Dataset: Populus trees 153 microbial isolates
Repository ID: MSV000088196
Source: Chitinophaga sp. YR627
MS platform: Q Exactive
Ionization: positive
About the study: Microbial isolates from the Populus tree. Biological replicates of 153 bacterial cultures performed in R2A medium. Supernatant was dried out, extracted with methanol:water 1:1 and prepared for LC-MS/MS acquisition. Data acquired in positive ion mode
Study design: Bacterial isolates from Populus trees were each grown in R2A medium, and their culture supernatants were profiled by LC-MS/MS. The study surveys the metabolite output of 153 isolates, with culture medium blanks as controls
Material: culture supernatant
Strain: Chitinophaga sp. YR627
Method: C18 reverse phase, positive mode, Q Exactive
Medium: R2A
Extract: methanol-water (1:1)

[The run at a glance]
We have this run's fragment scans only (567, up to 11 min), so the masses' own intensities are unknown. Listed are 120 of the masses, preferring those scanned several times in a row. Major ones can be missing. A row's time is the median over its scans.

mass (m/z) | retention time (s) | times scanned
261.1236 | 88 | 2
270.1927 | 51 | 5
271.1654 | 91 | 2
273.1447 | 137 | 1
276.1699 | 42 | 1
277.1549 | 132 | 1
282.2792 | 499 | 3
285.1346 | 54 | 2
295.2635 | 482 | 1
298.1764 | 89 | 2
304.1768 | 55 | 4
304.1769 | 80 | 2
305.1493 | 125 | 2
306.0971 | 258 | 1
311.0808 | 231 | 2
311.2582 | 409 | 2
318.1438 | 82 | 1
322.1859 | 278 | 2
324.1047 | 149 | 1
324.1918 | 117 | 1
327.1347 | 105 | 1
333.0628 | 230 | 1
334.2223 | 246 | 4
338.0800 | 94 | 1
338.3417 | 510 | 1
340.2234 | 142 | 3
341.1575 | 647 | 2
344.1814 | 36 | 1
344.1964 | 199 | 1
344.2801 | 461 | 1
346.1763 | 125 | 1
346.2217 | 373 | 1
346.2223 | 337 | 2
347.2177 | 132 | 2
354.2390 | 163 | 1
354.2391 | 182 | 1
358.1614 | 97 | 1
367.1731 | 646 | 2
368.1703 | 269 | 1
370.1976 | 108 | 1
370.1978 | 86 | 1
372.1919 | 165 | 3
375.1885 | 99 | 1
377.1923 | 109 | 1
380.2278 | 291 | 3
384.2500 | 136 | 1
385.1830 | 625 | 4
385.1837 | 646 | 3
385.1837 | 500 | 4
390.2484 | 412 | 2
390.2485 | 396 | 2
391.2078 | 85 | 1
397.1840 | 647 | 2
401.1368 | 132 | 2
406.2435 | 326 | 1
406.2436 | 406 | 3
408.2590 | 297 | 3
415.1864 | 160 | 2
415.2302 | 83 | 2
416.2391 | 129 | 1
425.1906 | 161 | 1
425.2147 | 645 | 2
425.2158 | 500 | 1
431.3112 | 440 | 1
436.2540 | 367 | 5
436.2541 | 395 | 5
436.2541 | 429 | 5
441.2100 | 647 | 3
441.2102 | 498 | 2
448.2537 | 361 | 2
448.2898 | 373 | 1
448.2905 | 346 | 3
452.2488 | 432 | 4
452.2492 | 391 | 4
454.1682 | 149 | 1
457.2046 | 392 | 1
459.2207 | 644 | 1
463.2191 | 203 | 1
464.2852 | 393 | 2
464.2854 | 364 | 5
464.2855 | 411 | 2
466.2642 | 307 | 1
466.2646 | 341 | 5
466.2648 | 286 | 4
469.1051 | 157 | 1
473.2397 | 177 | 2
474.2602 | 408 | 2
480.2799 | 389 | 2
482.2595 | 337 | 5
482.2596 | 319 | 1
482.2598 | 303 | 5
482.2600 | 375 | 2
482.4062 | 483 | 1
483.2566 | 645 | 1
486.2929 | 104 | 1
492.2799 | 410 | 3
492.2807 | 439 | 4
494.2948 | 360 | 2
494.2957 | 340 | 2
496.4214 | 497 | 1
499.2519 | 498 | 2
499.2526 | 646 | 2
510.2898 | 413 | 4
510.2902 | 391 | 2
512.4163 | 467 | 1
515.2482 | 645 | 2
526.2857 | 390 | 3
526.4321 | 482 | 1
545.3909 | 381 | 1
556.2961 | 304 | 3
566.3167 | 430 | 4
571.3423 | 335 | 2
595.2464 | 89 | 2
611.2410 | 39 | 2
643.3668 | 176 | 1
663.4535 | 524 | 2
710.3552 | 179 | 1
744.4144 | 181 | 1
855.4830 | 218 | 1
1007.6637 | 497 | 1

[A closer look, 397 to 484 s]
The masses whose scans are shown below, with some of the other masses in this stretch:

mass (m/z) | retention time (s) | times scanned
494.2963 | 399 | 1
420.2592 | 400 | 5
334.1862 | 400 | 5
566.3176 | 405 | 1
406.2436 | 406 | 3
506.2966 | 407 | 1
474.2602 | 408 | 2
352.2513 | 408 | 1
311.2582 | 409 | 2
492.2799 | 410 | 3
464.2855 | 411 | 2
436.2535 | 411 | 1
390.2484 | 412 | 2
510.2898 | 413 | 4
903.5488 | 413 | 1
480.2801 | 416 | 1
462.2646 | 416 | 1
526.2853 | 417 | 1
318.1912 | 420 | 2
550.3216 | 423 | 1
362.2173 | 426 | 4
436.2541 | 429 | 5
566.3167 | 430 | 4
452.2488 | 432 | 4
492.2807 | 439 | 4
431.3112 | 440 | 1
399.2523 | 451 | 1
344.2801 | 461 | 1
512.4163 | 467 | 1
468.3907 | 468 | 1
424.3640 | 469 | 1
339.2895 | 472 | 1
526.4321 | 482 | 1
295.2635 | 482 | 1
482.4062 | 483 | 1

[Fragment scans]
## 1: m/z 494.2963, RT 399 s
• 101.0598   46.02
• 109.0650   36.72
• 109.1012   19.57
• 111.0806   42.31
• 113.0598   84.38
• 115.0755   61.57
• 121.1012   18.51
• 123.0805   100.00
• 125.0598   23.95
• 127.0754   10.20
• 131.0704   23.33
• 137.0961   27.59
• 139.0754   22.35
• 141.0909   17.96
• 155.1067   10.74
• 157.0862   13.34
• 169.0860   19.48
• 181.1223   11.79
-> Likely formula C23H40O10 ([M+NH4]+, ion C23H44NO10+). Confidence 0.87.
Peaks:
- 181.1223 = C11H17O2+
- 169.0860 = C9H13O3+
- 157.0862 = C8H13O3+
- 155.1067 = C9H15O2+
- 141.0909 = C8H13O2+
- 139.0754 = C8H11O2+
- 137.0961 = C9H13O+
- 131.0704 = C6H11O3+
- 127.0754 = C7H11O2+
- 125.0598 = C7H9O2+
- 121.1012 = C9H13+
- 115.0755 = C6H11O2+
- 113.0598 = C6H9O2+
- 111.0806 = C7H11O+
- 109.1012 = C8H13+
- 109.0650 = C7H9O+
- 101.0598 = C5H9O2+

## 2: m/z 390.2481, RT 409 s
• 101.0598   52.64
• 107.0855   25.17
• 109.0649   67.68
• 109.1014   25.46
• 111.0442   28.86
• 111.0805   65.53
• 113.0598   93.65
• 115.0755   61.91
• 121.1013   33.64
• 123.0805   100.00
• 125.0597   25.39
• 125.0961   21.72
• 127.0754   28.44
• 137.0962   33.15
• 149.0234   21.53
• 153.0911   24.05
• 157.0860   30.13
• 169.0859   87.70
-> Likely formula C19H32O7 ([M+NH4]+, ion C19H36NO7+). Confidence 0.80.
Peaks:
- 169.0859 = C9H13O3+
- 157.0860 = C8H13O3+
- 153.0911 = C9H13O2+
- 149.0234 = C8H5O3+
- 137.0962 = C9H13O+
- 127.0754 = C7H11O2+
- 125.0961 = C8H13O+
- 125.0597 = C7H9O2+
- 121.1013 = C9H13+
- 115.0755 = C6H11O2+
- 113.0598 = C6H9O2+
- 111.0805 = C7H11O+
- 111.0442 = C6H7O2+
- 109.1014 = C8H13+
- 109.0649 = C7H9O+
- 107.0855 = C8H11+
- 101.0598 = C5H9O2+

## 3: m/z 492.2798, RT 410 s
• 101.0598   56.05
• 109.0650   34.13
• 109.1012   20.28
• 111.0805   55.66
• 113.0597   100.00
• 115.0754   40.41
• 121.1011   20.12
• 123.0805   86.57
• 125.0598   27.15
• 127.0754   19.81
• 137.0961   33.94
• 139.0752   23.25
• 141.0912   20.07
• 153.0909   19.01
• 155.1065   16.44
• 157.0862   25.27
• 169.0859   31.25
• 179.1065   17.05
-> Likely formula C23H38O10 ([M+NH4]+, ion C23H42NO10+). Confidence 0.85.
Peaks:
- 179.1065 = C11H15O2+
- 169.0859 = C9H13O3+
- 157.0862 = C8H13O3+
- 155.1065 = C9H15O2+
- 153.0909 = C9H13O2+
- 141.0912 = C8H13O2+
- 139.0752 = C8H11O2+
- 137.0961 = C9H13O+
- 127.0754 = C7H11O2+
- 125.0598 = C7H9O2+
- 121.1011 = C9H13+
- 115.0754 = C6H11O2+
- 113.0597 = C6H9O2+
- 111.0805 = C7H11O+
- 109.1012 = C8H13+
- 109.0650 = C7H9O+
- 101.0598 = C5H9O2+

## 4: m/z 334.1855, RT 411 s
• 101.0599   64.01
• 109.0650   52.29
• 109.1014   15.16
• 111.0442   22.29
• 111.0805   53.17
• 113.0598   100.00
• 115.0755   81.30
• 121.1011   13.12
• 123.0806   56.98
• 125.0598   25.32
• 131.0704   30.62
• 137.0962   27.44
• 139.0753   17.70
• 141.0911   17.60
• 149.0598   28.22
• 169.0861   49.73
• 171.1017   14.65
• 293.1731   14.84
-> Likely formula C15H24O7 ([M+NH4]+, ion C15H28NO7+). Confidence 0.88.
Peaks:
- 171.1017 = C9H15O3+
- 169.0861 = C9H13O3+
- 149.0598 = C9H9O2+
- 141.0911 = C8H13O2+
- 139.0753 = C8H11O2+
- 137.0962 = C9H13O+
- 131.0704 = C6H11O3+
- 125.0598 = C7H9O2+
- 121.1011 = C9H13+
- 115.0755 = C6H11O2+
- 113.0598 = C6H9O2+
- 111.0805 = C7H11O+
- 111.0442 = C6H7O2+
- 109.1014 = C8H13+
- 109.0650 = C7H9O+
- 101.0599 = C5H9O2+

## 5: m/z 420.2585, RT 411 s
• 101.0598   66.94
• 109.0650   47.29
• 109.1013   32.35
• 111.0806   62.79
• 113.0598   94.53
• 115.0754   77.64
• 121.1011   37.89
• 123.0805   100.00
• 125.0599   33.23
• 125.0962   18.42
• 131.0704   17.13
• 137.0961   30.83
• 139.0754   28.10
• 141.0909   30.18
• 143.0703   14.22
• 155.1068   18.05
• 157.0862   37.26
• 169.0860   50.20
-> Likely formula C20H34O8 ([M+NH4]+, ion C20H38NO8+). Confidence 0.88.
Peaks:
- 169.0860 = C9H13O3+
- 157.0862 = C8H13O3+
- 155.1068 = C9H15O2+
- 143.0703 = C7H11O3+
- 141.0909 = C8H13O2+
- 139.0754 = C8H11O2+
- 137.0961 = C9H13O+
- 131.0704 = C6H11O3+
- 125.0962 = C8H13O+
- 125.0599 = C7H9O2+
- 121.1011 = C9H13+
- 115.0754 = C6H11O2+
- 113.0598 = C6H9O2+
- 111.0806 = C7H11O+
- 109.1013 = C8H13+
- 109.0650 = C7H9O+
- 101.0598 = C5H9O2+

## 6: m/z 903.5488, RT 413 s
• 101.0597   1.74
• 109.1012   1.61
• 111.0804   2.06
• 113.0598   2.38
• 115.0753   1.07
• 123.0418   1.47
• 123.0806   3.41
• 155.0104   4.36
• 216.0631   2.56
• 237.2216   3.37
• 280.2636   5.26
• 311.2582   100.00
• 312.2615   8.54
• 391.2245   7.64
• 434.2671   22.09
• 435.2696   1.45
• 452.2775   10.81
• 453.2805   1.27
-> Ion formula probably C42H85N2O14P2+. Confidence 0.82. Likely class: Glycerophospholipids.
Peaks:
- 452.2775 = C21H43NO7P+
- 434.2671 = C21H41NO6P+
- 311.2582 = C19H35O3+
- 280.2636 = C18H34NO+
- 155.0104 = C3H8O5P+

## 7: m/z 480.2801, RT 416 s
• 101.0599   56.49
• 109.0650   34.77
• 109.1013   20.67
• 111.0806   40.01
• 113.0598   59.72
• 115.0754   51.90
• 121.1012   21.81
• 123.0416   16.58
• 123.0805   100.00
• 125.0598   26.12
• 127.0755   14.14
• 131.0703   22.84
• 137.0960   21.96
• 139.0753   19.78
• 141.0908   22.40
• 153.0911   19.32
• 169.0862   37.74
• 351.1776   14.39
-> Tentative formulas, best first: C22H42NO10+ 0.75. The first would be C22H38O10 as [M+NH4]+. Under C22H42NO10+: fragments: 169.0862 C9H13O3+, 153.0911 C9H13O2+, 141.0908 C8H13O2+, 139.0753 C8H11O2+, 137.0960 C9H13O+, 131.0703 C6H11O3+, 127.0755 C7H11O2+, 125.0598 C7H9O2+, 121.1012 C9H13+, 115.0754 C6H11O2+, 113.0598 C6H9O2+, 111.0806 C7H11O+, 109.1013 C8H13+, 109.0650 C7H9O+, 101.0599 C5H9O2+. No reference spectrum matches.

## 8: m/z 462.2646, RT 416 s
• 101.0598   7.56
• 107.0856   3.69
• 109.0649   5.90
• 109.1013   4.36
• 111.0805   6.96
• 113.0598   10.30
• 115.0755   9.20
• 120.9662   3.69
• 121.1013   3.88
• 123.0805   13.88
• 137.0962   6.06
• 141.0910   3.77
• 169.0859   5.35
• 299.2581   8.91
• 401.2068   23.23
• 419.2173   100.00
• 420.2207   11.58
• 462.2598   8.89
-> By mass alone: 137.0962 C9H13O+, 115.0755 C6H11O2+, 113.0598 C6H9O2+, 111.0805 C7H11O+, 109.0649 C7H9O+, 101.0598 C5H9O2+. No formula scored well. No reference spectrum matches.

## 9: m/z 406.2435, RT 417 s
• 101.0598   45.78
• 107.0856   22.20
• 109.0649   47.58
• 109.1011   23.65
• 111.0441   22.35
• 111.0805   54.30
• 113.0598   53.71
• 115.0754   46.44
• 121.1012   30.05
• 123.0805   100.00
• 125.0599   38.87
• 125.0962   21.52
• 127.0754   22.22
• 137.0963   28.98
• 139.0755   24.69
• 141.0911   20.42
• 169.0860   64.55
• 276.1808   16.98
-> Likely formula C19H32O8 ([M+NH4]+, ion C19H36NO8+). Confidence 0.90.
Peaks:
- 276.1808 = C13H26NO5+
- 169.0860 = C9H13O3+
- 141.0911 = C8H13O2+
- 139.0755 = C8H11O2+
- 137.0963 = C9H13O+
- 127.0754 = C7H11O2+
- 125.0962 = C8H13O+
- 125.0599 = C7H9O2+
- 121.1012 = C9H13+
- 115.0754 = C6H11O2+
- 113.0598 = C6H9O2+
- 111.0805 = C7H11O+
- 111.0441 = C6H7O2+
- 109.1011 = C8H13+
- 109.0649 = C7H9O+
- 107.0856 = C8H11+
- 101.0598 = C5H9O2+

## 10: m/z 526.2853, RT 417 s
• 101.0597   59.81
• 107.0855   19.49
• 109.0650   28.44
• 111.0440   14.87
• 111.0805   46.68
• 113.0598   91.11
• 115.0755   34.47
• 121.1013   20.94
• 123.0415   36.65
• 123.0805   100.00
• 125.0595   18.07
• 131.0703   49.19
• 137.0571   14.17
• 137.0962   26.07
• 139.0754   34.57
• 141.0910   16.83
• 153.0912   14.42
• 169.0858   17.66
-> Ion formula probably C23H44NO12+. This ion alone may not settle the call. Confidence 0.56.
Peaks:
- 169.0858 = C9H13O3+
- 153.0912 = C9H13O2+
- 141.0910 = C8H13O2+
- 139.0754 = C8H11O2+
- 137.0962 = C9H13O+
- 131.0703 = C6H11O3+
- 125.0595 = C7H9O2+
- 121.1013 = C9H13+
- 115.0755 = C6H11O2+
- 113.0598 = C6H9O2+
- 111.0805 = C7H11O+
- 111.0440 = C6H7O2+
- 109.0650 = C7H9O+
- 107.0855 = C8H11+
- 101.0597 = C5H9O2+

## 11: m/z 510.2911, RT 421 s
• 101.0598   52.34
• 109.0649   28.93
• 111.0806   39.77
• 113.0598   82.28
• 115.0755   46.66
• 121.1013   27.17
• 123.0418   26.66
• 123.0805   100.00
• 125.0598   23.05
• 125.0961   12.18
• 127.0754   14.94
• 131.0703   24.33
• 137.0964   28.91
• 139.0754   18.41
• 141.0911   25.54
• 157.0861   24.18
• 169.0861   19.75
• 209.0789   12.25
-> Ion formula probably C23H44NO11+. This ion alone may not settle the call. Confidence 0.88.
Peaks:
- 169.0861 = C9H13O3+
- 157.0861 = C8H13O3+
- 141.0911 = C8H13O2+
- 139.0754 = C8H11O2+
- 137.0964 = C9H13O+
- 131.0703 = C6H11O3+
- 127.0754 = C7H11O2+
- 125.0961 = C8H13O+
- 125.0598 = C7H9O2+
- 121.1013 = C9H13+
- 115.0755 = C6H11O2+
- 113.0598 = C6H9O2+
- 111.0806 = C7H11O+
- 109.0649 = C7H9O+
- 101.0598 = C5H9O2+

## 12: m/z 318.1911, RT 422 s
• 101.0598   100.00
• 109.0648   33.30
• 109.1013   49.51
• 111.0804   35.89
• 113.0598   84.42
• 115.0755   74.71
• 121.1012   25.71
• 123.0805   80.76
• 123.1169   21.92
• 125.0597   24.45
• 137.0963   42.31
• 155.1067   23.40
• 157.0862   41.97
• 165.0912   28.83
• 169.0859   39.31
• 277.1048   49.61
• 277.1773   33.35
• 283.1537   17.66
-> Likely formula C15H24O6 ([M+NH4]+, ion C15H28NO6+). Confidence 0.88.
Peaks:
- 283.1537 = C15H23O5+ (H2O + NH3 lost)
- 169.0859 = C9H13O3+
- 165.0912 = C10H13O2+
- 157.0862 = C8H13O3+
- 155.1067 = C9H15O2+
- 137.0963 = C9H13O+
- 125.0597 = C7H9O2+
- 123.1169 = C9H15+
- 121.1012 = C9H13+
- 115.0755 = C6H11O2+
- 113.0598 = C6H9O2+
- 111.0804 = C7H11O+
- 109.1013 = C8H13+
- 109.0648 = C7H9O+
- 101.0598 = C5H9O2+

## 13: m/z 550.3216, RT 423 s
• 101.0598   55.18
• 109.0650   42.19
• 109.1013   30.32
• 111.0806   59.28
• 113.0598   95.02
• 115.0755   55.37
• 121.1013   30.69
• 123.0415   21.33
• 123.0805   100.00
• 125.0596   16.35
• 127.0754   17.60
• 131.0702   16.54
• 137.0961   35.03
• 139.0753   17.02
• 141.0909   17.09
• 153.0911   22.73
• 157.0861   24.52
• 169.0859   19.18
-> Likely formula C26H44O11 ([M+NH4]+, ion C26H48NO11+). Confidence 0.87.
Peaks:
- 169.0859 = C9H13O3+
- 157.0861 = C8H13O3+
- 153.0911 = C9H13O2+
- 141.0909 = C8H13O2+
- 139.0753 = C8H11O2+
- 137.0961 = C9H13O+
- 131.0702 = C6H11O3+
- 127.0754 = C7H11O2+
- 125.0596 = C7H9O2+
- 121.1013 = C9H13+
- 115.0755 = C6H11O2+
- 113.0598 = C6H9O2+
- 111.0806 = C7H11O+
- 109.1013 = C8H13+
- 109.0650 = C7H9O+
- 101.0598 = C5H9O2+

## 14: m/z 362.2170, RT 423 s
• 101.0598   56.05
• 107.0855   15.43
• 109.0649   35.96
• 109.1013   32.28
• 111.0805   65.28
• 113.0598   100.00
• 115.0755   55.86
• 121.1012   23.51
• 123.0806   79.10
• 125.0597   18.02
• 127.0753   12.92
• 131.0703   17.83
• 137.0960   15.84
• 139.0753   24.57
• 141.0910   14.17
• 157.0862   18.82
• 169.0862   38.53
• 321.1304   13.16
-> Likely formula C17H28O7 ([M+NH4]+, ion C17H32NO7+). Confidence 0.76.
Peaks:
- 169.0862 = C9H13O3+
- 157.0862 = C8H13O3+
- 141.0910 = C8H13O2+
- 139.0753 = C8H11O2+
- 137.0960 = C9H13O+
- 131.0703 = C6H11O3+
- 127.0753 = C7H11O2+
- 125.0597 = C7H9O2+
- 121.1012 = C9H13+
- 115.0755 = C6H11O2+
- 113.0598 = C6H9O2+
- 111.0805 = C7H11O+
- 109.1013 = C8H13+
- 109.0649 = C7H9O+
- 107.0855 = C8H11+
- 101.0598 = C5H9O2+

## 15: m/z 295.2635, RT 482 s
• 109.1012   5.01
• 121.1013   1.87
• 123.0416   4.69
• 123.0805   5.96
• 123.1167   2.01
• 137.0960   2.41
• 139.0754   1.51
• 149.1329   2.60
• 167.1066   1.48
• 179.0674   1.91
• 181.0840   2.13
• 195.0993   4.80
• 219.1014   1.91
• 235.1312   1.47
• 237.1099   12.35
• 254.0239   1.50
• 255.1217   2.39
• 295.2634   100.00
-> Ion formula probably C19H35O2+.

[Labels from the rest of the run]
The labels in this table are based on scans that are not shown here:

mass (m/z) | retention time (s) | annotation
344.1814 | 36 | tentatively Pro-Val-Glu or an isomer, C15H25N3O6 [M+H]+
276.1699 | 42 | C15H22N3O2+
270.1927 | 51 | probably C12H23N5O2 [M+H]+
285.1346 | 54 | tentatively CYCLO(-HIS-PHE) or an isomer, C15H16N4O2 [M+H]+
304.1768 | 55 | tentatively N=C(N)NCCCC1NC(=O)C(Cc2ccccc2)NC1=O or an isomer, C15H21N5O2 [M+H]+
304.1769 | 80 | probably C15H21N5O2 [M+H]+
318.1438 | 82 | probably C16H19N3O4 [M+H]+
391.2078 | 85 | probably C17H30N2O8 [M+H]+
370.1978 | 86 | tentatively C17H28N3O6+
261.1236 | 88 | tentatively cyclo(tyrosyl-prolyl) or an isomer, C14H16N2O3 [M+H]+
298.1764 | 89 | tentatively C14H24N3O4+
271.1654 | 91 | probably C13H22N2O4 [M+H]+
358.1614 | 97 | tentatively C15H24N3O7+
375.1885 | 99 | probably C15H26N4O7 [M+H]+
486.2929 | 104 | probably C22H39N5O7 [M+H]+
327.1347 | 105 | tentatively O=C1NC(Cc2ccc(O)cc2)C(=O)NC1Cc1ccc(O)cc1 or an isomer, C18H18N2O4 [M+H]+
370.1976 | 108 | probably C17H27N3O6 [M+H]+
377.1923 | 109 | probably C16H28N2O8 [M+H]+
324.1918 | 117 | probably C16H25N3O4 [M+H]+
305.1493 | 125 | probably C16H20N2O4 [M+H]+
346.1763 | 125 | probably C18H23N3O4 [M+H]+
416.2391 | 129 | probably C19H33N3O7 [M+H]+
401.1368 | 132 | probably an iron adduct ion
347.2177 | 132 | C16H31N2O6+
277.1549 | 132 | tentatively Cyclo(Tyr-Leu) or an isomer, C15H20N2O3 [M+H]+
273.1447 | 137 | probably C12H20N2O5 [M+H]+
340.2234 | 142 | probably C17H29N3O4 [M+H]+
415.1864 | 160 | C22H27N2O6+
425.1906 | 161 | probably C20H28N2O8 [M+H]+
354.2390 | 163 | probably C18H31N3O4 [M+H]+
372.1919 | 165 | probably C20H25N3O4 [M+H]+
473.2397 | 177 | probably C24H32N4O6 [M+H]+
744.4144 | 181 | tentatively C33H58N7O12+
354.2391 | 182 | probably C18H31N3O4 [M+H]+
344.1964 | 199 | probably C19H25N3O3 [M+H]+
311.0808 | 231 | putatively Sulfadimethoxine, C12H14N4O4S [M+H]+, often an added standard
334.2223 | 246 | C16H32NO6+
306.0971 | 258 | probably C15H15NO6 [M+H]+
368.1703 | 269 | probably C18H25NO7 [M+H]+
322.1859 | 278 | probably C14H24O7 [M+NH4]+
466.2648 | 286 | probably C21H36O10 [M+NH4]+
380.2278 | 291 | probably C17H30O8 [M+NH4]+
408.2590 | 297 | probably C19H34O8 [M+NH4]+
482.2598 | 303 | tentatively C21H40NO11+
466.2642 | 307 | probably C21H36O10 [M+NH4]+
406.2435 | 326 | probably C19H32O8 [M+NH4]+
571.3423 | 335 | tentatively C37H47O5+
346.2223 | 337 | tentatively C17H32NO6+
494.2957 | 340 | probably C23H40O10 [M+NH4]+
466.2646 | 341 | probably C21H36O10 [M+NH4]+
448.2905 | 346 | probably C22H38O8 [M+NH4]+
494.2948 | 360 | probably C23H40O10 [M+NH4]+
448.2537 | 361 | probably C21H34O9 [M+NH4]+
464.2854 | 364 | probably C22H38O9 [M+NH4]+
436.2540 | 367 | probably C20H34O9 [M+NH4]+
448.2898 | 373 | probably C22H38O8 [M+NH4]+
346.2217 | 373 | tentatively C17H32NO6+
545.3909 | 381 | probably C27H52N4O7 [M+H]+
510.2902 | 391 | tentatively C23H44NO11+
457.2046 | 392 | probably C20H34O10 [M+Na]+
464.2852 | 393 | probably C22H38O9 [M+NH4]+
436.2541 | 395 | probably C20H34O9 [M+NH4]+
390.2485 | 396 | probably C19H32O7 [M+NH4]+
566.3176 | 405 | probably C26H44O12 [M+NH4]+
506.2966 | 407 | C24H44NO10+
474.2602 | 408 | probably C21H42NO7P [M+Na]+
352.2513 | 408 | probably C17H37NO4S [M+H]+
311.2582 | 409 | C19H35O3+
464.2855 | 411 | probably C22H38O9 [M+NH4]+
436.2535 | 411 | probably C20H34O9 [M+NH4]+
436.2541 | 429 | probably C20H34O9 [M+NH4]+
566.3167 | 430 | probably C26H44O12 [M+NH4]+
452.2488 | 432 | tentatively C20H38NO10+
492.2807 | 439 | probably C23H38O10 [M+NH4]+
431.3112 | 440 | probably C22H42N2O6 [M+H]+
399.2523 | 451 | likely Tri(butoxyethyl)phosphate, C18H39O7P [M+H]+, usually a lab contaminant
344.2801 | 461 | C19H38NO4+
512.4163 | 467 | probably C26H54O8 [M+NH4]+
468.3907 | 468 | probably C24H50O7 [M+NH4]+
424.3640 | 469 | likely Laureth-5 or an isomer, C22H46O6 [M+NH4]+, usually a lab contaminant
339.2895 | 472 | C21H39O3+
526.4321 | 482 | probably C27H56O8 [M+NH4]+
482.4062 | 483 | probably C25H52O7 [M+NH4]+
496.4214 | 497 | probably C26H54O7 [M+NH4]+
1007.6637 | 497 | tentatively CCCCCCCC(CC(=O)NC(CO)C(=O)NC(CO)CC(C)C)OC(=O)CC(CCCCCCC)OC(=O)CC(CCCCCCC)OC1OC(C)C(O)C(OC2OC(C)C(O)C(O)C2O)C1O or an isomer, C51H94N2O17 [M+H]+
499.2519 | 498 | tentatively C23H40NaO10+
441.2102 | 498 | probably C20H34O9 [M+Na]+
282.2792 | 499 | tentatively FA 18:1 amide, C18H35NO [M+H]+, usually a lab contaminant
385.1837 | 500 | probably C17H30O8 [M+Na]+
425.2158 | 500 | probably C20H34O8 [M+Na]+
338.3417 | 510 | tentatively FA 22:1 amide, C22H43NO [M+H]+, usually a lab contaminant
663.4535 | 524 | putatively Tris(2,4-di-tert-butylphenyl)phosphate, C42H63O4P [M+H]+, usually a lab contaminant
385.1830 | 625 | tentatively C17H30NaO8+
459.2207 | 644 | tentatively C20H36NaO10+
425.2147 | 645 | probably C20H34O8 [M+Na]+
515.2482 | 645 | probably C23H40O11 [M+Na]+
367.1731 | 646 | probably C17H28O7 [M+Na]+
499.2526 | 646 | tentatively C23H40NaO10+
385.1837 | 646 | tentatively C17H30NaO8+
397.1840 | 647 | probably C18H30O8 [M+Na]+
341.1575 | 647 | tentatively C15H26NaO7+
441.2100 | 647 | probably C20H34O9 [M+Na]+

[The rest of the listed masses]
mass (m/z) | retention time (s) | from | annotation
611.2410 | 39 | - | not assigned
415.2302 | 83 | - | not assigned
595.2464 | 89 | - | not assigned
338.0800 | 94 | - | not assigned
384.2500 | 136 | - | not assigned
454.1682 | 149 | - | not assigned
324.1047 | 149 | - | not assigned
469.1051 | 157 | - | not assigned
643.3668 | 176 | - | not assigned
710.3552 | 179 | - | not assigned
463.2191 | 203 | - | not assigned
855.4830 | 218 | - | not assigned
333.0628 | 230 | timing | probably [M+Na]+ of the molecule that gives 311.0808 (putatively Sulfadimethoxine), often an added standard
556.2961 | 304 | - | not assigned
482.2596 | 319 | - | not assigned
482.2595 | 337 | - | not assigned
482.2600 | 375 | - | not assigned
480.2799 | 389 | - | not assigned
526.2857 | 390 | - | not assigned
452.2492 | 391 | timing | probably [M+NH4]+ of the molecule that gives 457.2046 (C20H34O10)
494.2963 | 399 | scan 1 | probably C23H40O10 [M+NH4]+
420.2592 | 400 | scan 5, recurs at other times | probably C20H34O8 [M+NH4]+ (perhaps background, or a peak's tail)
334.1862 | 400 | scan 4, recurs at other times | probably C15H24O7 [M+NH4]+ (perhaps background, or a peak's tail)
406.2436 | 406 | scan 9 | probably C19H32O8 [M+NH4]+
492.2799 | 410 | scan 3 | probably C23H38O10 [M+NH4]+
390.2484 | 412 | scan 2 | probably C19H32O7 [M+NH4]+
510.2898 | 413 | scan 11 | tentatively C23H44NO11+
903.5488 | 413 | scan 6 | tentatively C42H85N2O14P2+
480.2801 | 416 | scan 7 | not assigned
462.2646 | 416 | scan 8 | not assigned
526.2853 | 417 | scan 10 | tentatively C23H44NO12+
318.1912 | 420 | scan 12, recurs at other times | probably C15H24O6 [M+NH4]+ (perhaps background, or a peak's tail)
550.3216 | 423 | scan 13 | probably C26H44O11 [M+NH4]+
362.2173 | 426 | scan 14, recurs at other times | probably C17H28O7 [M+NH4]+ (perhaps background, or a peak's tail)
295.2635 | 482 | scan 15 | tentatively C19H35O2+
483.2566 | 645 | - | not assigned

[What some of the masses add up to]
- At 231 s, 2 masses probably come from one molecule, putatively Sulfadimethoxine (C12H14N4O4S), often an added standard: 311.0808 [M+H]+ and 333.0628 [M+Na]+.
- At 392 s, 2 masses probably come from one molecule, C20H34O10: 457.2046 [M+Na]+ and 452.2492 [M+NH4]+.